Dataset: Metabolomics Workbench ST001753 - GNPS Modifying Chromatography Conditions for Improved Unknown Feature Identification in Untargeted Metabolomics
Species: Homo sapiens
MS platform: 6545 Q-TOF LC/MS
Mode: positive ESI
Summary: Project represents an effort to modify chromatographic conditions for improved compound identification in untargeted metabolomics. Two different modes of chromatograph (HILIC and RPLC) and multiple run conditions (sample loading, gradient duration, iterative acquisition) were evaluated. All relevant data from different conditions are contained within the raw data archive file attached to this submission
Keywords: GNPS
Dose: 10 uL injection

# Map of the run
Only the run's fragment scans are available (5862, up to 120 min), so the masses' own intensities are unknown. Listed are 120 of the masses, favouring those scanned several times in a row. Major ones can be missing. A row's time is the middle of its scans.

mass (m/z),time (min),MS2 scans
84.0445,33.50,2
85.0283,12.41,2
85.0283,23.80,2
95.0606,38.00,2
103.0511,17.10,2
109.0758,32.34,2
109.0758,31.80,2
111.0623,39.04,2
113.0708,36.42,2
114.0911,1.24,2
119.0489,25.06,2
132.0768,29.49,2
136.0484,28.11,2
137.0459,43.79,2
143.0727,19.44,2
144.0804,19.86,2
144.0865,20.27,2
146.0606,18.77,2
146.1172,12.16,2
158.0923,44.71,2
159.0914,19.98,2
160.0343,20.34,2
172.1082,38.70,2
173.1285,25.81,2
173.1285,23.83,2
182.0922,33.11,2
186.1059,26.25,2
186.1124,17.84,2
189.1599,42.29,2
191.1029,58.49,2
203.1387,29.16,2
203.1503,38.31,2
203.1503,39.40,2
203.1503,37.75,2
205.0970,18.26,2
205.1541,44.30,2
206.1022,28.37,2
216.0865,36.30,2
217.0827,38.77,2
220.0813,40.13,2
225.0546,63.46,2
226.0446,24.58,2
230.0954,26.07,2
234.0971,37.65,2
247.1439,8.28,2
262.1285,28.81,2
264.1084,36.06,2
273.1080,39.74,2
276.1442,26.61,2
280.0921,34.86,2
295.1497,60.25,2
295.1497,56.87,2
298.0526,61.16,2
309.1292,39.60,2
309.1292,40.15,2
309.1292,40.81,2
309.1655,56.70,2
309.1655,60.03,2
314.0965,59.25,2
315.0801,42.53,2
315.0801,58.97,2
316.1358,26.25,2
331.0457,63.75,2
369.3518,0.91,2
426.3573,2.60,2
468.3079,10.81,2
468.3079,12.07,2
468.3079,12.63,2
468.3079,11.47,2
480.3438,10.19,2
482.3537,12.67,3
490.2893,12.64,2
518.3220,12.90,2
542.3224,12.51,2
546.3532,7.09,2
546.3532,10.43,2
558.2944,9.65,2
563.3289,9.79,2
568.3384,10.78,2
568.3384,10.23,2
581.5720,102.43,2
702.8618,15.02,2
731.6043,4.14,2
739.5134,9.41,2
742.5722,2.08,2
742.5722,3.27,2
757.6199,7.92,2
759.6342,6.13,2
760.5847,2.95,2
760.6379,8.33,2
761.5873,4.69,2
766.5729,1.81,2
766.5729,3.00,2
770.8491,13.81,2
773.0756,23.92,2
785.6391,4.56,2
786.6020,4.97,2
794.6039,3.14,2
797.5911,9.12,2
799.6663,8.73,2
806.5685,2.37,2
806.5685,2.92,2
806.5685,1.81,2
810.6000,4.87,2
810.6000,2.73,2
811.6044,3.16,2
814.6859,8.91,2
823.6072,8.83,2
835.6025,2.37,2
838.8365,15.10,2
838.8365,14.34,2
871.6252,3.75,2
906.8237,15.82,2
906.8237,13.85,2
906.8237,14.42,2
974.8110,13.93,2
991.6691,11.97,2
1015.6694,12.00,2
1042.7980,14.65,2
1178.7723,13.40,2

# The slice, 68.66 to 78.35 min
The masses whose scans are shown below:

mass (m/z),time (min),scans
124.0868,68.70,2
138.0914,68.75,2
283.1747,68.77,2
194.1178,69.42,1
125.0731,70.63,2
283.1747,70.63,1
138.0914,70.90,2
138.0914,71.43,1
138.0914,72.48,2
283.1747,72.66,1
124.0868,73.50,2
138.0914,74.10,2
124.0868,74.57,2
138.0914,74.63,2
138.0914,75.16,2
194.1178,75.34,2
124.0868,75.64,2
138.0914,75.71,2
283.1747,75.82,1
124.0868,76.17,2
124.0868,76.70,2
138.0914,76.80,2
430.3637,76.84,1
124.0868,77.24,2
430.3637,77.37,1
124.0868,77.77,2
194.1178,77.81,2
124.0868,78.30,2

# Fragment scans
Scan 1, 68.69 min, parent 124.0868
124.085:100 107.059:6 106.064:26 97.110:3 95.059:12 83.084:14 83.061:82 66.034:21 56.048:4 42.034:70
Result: Small ions: 83.061 C4H7N2+, 66.034 C4H4N+, 42.034 C2H4N+.

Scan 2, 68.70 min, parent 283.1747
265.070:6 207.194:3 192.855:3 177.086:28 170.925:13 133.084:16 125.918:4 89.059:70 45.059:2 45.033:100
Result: Formula candidates: C12H27O7+, score 0.55. If right, neutral C12H26O7, [M+H]+. Assuming C12H27O7+: fragment formulas: 89.059 C4H9O2+, 45.033 C2H5O+.

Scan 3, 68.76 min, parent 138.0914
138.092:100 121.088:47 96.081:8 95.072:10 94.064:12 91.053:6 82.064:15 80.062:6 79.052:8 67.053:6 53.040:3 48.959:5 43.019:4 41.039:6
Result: Likely formula C8H11NO ([M+H]+, ion C8H12NO+). A better scan would help confirm this.
Annotated peaks: 41.039 = C3H5+ (C5H7NO lost); 43.019 = C2H3O+ (C6H9N lost); 96.081 = C6H10N+ (C2H2O lost); 121.088 = C8H11N+•; 138.092 = C8H12NO+ precursor
Ranked candidates for C8H11NO [M+H]+: 1,3a,5,6,7,7a-hexahydroindol-4-one, O=C1CCCC2NC=CC12: 0.08; 2,3,6,8a-tetrahydro-1H-indolizin-5-one, O=C1CC=CC2CCCN12: 0.04; N-(2-ethenylcyclohex-2-en-1-ylidene)hydroxylamine, C=CC1=CCCCC1=NO: 0.03; none of these: 0.85

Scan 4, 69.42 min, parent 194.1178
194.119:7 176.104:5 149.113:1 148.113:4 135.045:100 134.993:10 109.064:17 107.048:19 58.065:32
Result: Composition C11H16NO2+; not identified further. A better scan would help confirm this.

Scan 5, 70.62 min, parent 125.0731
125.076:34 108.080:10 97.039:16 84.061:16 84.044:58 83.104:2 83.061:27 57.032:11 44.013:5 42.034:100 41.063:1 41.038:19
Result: Ion formula probably C6H9N2O+.
Annotated peaks: 41.038 = C3H5+ (C3H4N2O lost); 42.034 = C2H4N+ (C4H5NO lost); 44.013 = CH2NO+ (C5H7N lost); 83.061 = C4H7N2+ (C2H2O lost); 84.044 = C4H6NO+ (C2H3N lost); 97.039 = C4H5N2O+ (C2H4 lost)

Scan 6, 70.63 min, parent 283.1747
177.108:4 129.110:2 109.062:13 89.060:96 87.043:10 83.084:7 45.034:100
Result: Tentatively Hexaethylene glycol, OCCOCCOCCOCCOCCOCCO (C12H26O7, [M+H]+). Likely class: Organooxygen compounds.
Annotated peaks: 45.034 = C2H5O+; 89.060 = C4H9O2+ (C8H18O5 lost)
Ranked candidates for C12H26O7 [M+H]+: Hexaethylene glycol, OCCOCCOCCOCCOCCOCCO: 0.67; none of these: 0.33

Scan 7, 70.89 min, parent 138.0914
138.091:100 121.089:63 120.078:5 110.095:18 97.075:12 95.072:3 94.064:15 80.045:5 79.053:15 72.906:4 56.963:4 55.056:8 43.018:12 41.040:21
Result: Composition C8H12NO+; not identified further. A better scan would help confirm this.
Annotated peaks: 43.018 = C2H3O+ (C6H9N lost); 94.064 = C6H8N+ (C2H4O lost); 121.089 = C8H11N+•; 138.091 = C8H12NO+ precursor
Ranked candidates for C8H12NO [M]+: 1-hydroxy-3,4,5-trimethylpyridin-1-ium, Cc1c[n+](O)cc(C)c1C: 0.18; 1-hydroxy-2,3,4-trimethylpyridin-1-ium, Cc1cc[n+](O)c(C)c1C: 0.07; 1-hydroxy-2,3,6-trimethylpyridin-1-ium, Cc1ccc(C)[n+](O)c1C: 0.05; 1-hydroxy-2,4,6-trimethylpyridin-1-ium, Cc1cc(C)[n+](O)c(C)c1: 0.03; none of these: 0.67

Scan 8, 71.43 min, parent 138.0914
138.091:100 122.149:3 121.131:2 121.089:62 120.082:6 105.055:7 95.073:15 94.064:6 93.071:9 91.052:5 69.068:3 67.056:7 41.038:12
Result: Likely formula C8H11NO ([M+H]+, ion C8H12NO+).
Annotated peaks: 41.038 = C3H5+ (C5H7NO lost); 94.064 = C6H8N+ (C2H4O lost); 121.089 = C8H11N+•; 138.091 = C8H12NO+ precursor
Ranked candidates: 2,4,6-Trimethylpyridine 1-oxide, Cc1cc(C)[n+]([O-])c(C)c1 as [M+H]+: 0.25; 1-hydroxy-2,4,5-trimethylpyridin-1-ium, Cc1cc(C)[n+](O)cc1C as [M]+: 0.13; 1-hydroxy-2,3,6-trimethylpyridin-1-ium, Cc1ccc(C)[n+](O)c1C as [M]+: 0.09; 1-hydroxy-2,3,4-trimethylpyridin-1-ium, Cc1cc[n+](O)c(C)c1C as [M]+: 0.07; 2,3,5-trimethyl-1-oxidopyridin-1-ium, Cc1cc(C)c(C)[n+]([O-])c1 as [M+H]+: 0.04; none of these: 0.42

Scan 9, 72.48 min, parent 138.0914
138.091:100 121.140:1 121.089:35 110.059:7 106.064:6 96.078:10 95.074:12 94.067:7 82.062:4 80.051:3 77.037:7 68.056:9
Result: Composition C8H12NO+; not identified further. A better scan would help confirm this.
Annotated peaks: 110.059 = C6H8NO+ (C2H4 lost); 121.089 = C8H11N+•; 138.091 = C8H12NO+ precursor
Ranked candidates: 2,4,6-Trimethylpyridine 1-oxide, Cc1cc(C)[n+]([O-])c(C)c1 as [M+H]+: 0.23; 1-hydroxy-2,4,5-trimethylpyridin-1-ium, Cc1cc(C)[n+](O)cc1C as [M]+: 0.12; 1-hydroxy-2,3,6-trimethylpyridin-1-ium, Cc1ccc(C)[n+](O)c1C as [M]+: 0.09; 1-hydroxy-2,3,4-trimethylpyridin-1-ium, Cc1cc[n+](O)c(C)c1C as [M]+: 0.06; 2,3,5-trimethyl-1-oxidopyridin-1-ium, Cc1cc(C)c(C)[n+]([O-])c1 as [M+H]+: 0.04; none of these: 0.46

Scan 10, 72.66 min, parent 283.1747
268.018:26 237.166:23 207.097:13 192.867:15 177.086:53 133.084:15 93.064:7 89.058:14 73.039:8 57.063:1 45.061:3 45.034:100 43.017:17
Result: Likely formula C12H26O7 ([M+H]+, ion C12H27O7+).

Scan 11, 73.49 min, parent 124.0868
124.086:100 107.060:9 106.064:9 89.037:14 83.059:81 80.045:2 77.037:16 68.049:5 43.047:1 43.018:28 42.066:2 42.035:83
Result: Composition C6H10N3+; not identified further. A better scan would help confirm this.

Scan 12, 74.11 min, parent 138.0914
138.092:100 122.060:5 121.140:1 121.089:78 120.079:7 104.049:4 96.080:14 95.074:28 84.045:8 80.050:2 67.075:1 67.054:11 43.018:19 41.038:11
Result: Likely formula C8H11NO ([M+H]+, ion C8H12NO+).
Annotated peaks: 41.038 = C3H5+ (C5H7NO lost); 43.018 = C2H3O+ (C6H9N lost); 67.054 = C5H7+ (C3H5NO lost); 84.045 = C4H6NO+ (C4H6 lost); 96.080 = C6H10N+ (C2H2O lost); 104.049 = C7H6N+; 121.089 = C8H11N+•; 122.060 = C7H8NO+ (CH4 lost); 138.092 = C8H12NO+ precursor
Ranked candidates: 2,4,6-Trimethylpyridine 1-oxide, Cc1cc(C)[n+]([O-])c(C)c1 as [M+H]+: 0.25; 1-hydroxy-2,4,5-trimethylpyridin-1-ium, Cc1cc(C)[n+](O)cc1C as [M]+: 0.13; 1-hydroxy-2,3,6-trimethylpyridin-1-ium, Cc1ccc(C)[n+](O)c1C as [M]+: 0.09; 1-hydroxy-2,3,4-trimethylpyridin-1-ium, Cc1cc[n+](O)c(C)c1C as [M]+: 0.07; 2,3,5-trimethyl-1-oxidopyridin-1-ium, Cc1cc(C)c(C)[n+]([O-])c1 as [M+H]+: 0.04; none of these: 0.42

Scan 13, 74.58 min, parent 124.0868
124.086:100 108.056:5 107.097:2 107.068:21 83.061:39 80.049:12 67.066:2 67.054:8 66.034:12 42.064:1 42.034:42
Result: Composition C6H10N3+; not identified further. Likely class: Organonitrogen compounds. A better scan would help confirm this.
Annotated peaks: 42.034 = C2H4N+ (C4H6N2 lost); 66.034 = C4H4N+ (C2H6N2 lost); 67.054 = C5H7+ (CH3N3 lost); 80.049 = C5H6N+ (CH4N2 lost); 83.061 = C4H7N2+ (C2H3N lost); 108.056 = C5H6N3+ (CH4 lost); 124.086 = C6H10N3+ precursor

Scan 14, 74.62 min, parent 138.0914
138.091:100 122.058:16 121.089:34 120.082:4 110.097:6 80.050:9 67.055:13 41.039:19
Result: Likely formula C8H11NO ([M+H]+, ion C8H12NO+).
Annotated peaks: 41.039 = C3H5+ (C5H7NO lost); 67.055 = C5H7+ (C3H5NO lost); 80.050 = C5H6N+ (C3H6O lost); 121.089 = C8H11N+•; 138.091 = C8H12NO+ precursor
Ranked candidates: 1-hydroxy-2,3,6-trimethylpyridin-1-ium, Cc1ccc(C)[n+](O)c1C as [M]+: 0.13; 1-hydroxy-3,4,5-trimethylpyridin-1-ium, Cc1c[n+](O)cc(C)c1C as [M]+: 0.08; 1-hydroxy-2,3,4-trimethylpyridin-1-ium, Cc1cc[n+](O)c(C)c1C as [M]+: 0.05; 2,4,5-trimethyl-1-oxidopyridin-1-ium, Cc1cc(C)[n+]([O-])cc1C as [M+H]+: 0.04; 2,4,6-Trimethylpyridine 1-oxide, Cc1cc(C)[n+]([O-])c(C)c1 as [M+H]+: 0.03; none of these: 0.67

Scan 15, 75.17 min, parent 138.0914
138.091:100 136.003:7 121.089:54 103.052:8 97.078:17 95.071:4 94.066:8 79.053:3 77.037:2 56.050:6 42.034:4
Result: Composition C8H12NO+; not identified further. A better scan would help confirm this.
Annotated peaks: 42.034 = C2H4N+ (C6H8O lost); 56.050 = C3H6N+ (C5H6O lost); 94.066 = C6H8N+ (C2H4O lost); 121.089 = C8H11N+•; 138.091 = C8H12NO+ precursor
Ranked candidates: 2,4,6-Trimethylpyridine 1-oxide, Cc1cc(C)[n+]([O-])c(C)c1 as [M+H]+: 0.15; 1-hydroxy-3,4,5-trimethylpyridin-1-ium, Cc1c[n+](O)cc(C)c1C as [M]+: 0.08; 1-hydroxy-2,3,4-trimethylpyridin-1-ium, Cc1cc[n+](O)c(C)c1C as [M]+: 0.08; 1-hydroxy-2,3,6-trimethylpyridin-1-ium, Cc1ccc(C)[n+](O)c1C as [M]+: 0.08; 2,4,5-trimethyl-1-oxidopyridin-1-ium, Cc1cc(C)[n+]([O-])cc1C as [M+H]+: 0.04; none of these: 0.57

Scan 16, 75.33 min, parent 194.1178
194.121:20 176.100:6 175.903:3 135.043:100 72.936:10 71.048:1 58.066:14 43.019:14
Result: Composition C11H16NO2+; not identified further.
Annotated peaks: 43.019 = C2H3O+ (C9H13NO lost); 135.043 = C8H7O2+ (C3H9N lost)

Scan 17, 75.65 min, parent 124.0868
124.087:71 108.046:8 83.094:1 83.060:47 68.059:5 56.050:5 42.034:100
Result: Composition C6H10N3+; not identified further.
Annotated peaks: 42.034 = C2H4N+ (C4H6N2 lost); 56.050 = C3H6N+ (C3H4N2 lost); 83.060 = C4H7N2+ (C2H3N lost); 124.087 = C6H10N3+ precursor

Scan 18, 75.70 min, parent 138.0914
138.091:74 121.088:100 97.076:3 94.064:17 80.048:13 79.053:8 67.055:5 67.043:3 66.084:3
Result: Composition C8H12NO+; not identified further. Likely class: Pyridines and derivatives.
Annotated peaks: 79.053 = C6H7+ (C2H5NO lost); 94.064 = C6H8N+ (C2H4O lost); 121.088 = C8H11N+•; 138.091 = C8H12NO+ precursor
Ranked candidates for C8H12NO [M]+: 1-hydroxy-2,4,6-trimethylpyridin-1-ium, Cc1cc(C)[n+](O)c(C)c1: 0.15; 1-hydroxy-2,3,4-trimethylpyridin-1-ium, Cc1cc[n+](O)c(C)c1C: 0.10; 1-hydroxy-2,4,5-trimethylpyridin-1-ium, Cc1cc(C)[n+](O)cc1C: 0.10; 1-hydroxy-2,3,6-trimethylpyridin-1-ium, Cc1ccc(C)[n+](O)c1C: 0.08; none of these: 0.57

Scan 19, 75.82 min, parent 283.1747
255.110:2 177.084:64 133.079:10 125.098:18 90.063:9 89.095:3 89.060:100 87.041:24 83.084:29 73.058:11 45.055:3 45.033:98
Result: Tentatively Hexaethylene glycol, OCCOCCOCCOCCOCCOCCO (C12H26O7, [M+H]+). The call may need more than this one scan.
Annotated peaks: 45.033 = C2H5O+; 89.060 = C4H9O2+ (C8H18O5 lost)
Ranked candidates for C12H26O7 [M+H]+: Hexaethylene glycol, OCCOCCOCCOCCOCCOCCO: 0.61; none of these: 0.39

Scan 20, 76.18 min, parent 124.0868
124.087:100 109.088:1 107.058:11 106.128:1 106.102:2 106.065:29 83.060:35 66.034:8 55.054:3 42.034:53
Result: Composition C6H10N3+; not identified further.
Annotated peaks: 42.034 = C2H4N+ (C4H6N2 lost); 55.054 = C4H7+ (C2H3N3 lost); 66.034 = C4H4N+ (C2H6N2 lost); 83.060 = C4H7N2+ (C2H3N lost); 124.087 = C6H10N3+ precursor

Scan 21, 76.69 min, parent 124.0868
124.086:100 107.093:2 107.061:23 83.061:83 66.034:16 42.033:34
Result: Composition C6H10N3+; not identified further.
Annotated peaks: 42.033 = C2H4N+ (C4H6N2 lost); 66.034 = C4H4N+ (C2H6N2 lost); 83.061 = C4H7N2+ (C2H3N lost); 107.061 = C6H7N2+ (NH3 lost); 124.086 = C6H10N3+ precursor

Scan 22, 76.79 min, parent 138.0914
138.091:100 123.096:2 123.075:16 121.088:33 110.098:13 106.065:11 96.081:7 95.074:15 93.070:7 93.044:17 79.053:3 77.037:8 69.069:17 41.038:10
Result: Likely formula C8H11NO ([M+H]+, ion C8H12NO+).
Annotated peaks: 41.038 = C3H5+ (C5H7NO lost); 69.069 = C5H9+ (C3H3NO lost); 79.053 = C6H7+ (C2H5NO lost); 93.070 = C7H9+ (CH3NO lost); 96.081 = C6H10N+ (C2H2O lost); 106.065 = C7H8N+ (CH4O lost); 121.088 = C8H11N+•; 138.091 = C8H12NO+ precursor
Ranked candidates for C8H11NO [M+H]+: 5-oxa-1-azatricyclo[5.2.1.04,10]dec-7-ene, C1=C2COC3CCN(C1)C23: 0.09; CC1=CCC(C=NO)=CC1: 0.04; none of these: 0.87

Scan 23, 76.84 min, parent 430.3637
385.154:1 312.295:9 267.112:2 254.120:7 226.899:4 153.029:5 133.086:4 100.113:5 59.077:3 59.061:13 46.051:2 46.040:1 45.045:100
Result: Formula candidates: C23H48N3O4+, score 0.22.

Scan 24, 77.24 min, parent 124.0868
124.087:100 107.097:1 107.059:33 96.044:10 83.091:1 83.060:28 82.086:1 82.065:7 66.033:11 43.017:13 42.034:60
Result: Composition C6H10N3+; not identified further.
Annotated peaks: 42.034 = C2H4N+ (C4H6N2 lost); 66.033 = C4H4N+ (C2H6N2 lost); 82.065 = C5H8N+ (CH2N2 lost); 83.060 = C4H7N2+ (C2H3N lost); 124.087 = C6H10N3+ precursor

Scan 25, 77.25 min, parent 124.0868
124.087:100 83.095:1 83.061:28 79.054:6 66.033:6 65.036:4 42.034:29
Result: Composition C6H10N3+; not identified further.
Annotated peaks: 42.034 = C2H4N+ (C4H6N2 lost); 66.033 = C4H4N+ (C2H6N2 lost); 83.061 = C4H7N2+ (C2H3N lost); 124.087 = C6H10N3+ precursor

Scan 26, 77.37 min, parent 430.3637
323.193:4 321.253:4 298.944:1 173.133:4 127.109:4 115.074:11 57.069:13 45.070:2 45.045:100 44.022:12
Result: Formula candidates: C23H48N3O4+, score 0.58. If right, neutral C23H47N3O4, [M+H]+. Assuming C23H48N3O4+: assigned ions: 115.074 C6H11O2+, 57.069 C4H9+.

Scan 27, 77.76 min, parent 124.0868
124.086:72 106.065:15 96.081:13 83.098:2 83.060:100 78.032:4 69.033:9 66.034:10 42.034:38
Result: Composition C6H10N3+; not identified further.
Annotated peaks: 42.034 = C2H4N+ (C4H6N2 lost); 66.034 = C4H4N+ (C2H6N2 lost); 83.060 = C4H7N2+ (C2H3N lost); 124.086 = C6H10N3+ precursor

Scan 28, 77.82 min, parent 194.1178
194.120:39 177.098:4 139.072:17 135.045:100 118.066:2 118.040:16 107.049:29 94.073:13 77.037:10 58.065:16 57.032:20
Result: Composition C11H16NO2+; not identified further.
Annotated peaks: 58.065 = C3H8N+ (C8H8O2 lost); 107.049 = C7H7O+ (C4H9NO lost); 135.045 = C8H7O2+ (C3H9N lost)

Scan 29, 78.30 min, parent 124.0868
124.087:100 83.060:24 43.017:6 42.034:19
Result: Composition C6H10N3+; not identified further.
Annotated peaks: 42.034 = C2H4N+ (C4H6N2 lost); 83.060 = C4H7N2+ (C2H3N lost); 124.087 = C6H10N3+ precursor

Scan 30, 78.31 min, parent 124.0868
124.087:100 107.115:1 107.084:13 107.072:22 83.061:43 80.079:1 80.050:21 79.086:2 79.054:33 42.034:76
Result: Composition C6H10N3+; not identified further.
Annotated peaks: 42.034 = C2H4N+ (C4H6N2 lost); 80.050 = C5H6N+ (CH4N2 lost); 83.061 = C4H7N2+ (C2H3N lost); 124.087 = C6H10N3+ precursor

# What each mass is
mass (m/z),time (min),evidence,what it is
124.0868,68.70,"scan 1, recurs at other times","unassigned (perhaps background, or a peak's tail)"
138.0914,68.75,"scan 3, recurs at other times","probably C8H11NO [M+H]+ (perhaps background, or a peak's tail)"
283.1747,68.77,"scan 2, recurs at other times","unassigned (perhaps background, or a peak's tail)"
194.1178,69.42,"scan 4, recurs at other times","probably C11H16NO2+ (perhaps background, or a peak's tail)"
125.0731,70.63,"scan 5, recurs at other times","tentatively C6H9N2O+ (perhaps background, or a peak's tail)"
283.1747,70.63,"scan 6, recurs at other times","tentatively Hexaethylene glycol, C12H26O7 [M+H]+, usually a lab contaminant (perhaps background, or a peak's tail)"
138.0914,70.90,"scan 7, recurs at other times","probably C8H12NO+ (perhaps background, or a peak's tail)"
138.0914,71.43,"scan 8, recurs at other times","probably C8H11NO [M+H]+ (perhaps background, or a peak's tail)"
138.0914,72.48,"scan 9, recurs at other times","probably C8H12NO+ (perhaps background, or a peak's tail)"
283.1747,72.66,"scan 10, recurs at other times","probably C12H26O7 [M+H]+ (perhaps background, or a peak's tail)"
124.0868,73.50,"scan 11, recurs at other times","probably C6H10N3+ (perhaps background, or a peak's tail)"
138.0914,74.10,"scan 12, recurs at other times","probably C8H11NO [M+H]+ (perhaps background, or a peak's tail)"
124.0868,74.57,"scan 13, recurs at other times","probably C6H10N3+ (perhaps background, or a peak's tail)"
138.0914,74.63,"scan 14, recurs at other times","probably C8H11NO [M+H]+ (perhaps background, or a peak's tail)"
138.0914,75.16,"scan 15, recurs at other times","probably C8H12NO+ (perhaps background, or a peak's tail)"
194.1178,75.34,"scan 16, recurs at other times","C11H16NO2+ (perhaps background, or a peak's tail)"
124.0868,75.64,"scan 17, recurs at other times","C6H10N3+ (perhaps background, or a peak's tail)"
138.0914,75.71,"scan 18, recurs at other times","C8H12NO+ (perhaps background, or a peak's tail)"
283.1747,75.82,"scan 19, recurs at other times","tentatively Hexaethylene glycol, C12H26O7 [M+H]+, usually a lab contaminant (perhaps background, or a peak's tail)"
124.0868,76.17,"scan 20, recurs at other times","C6H10N3+ (perhaps background, or a peak's tail)"
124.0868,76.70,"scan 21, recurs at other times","C6H10N3+ (perhaps background, or a peak's tail)"
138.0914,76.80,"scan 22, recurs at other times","probably C8H11NO [M+H]+ (perhaps background, or a peak's tail)"
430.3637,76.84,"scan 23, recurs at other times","unassigned (perhaps background, or a peak's tail)"
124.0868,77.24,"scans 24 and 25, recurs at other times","C6H10N3+ (perhaps background, or a peak's tail)"
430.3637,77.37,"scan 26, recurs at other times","unassigned (perhaps background, or a peak's tail)"
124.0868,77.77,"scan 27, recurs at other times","C6H10N3+ (perhaps background, or a peak's tail)"
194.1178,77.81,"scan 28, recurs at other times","C11H16NO2+ (perhaps background, or a peak's tail)"
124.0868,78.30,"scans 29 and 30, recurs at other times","C6H10N3+ (perhaps background, or a peak's tail)"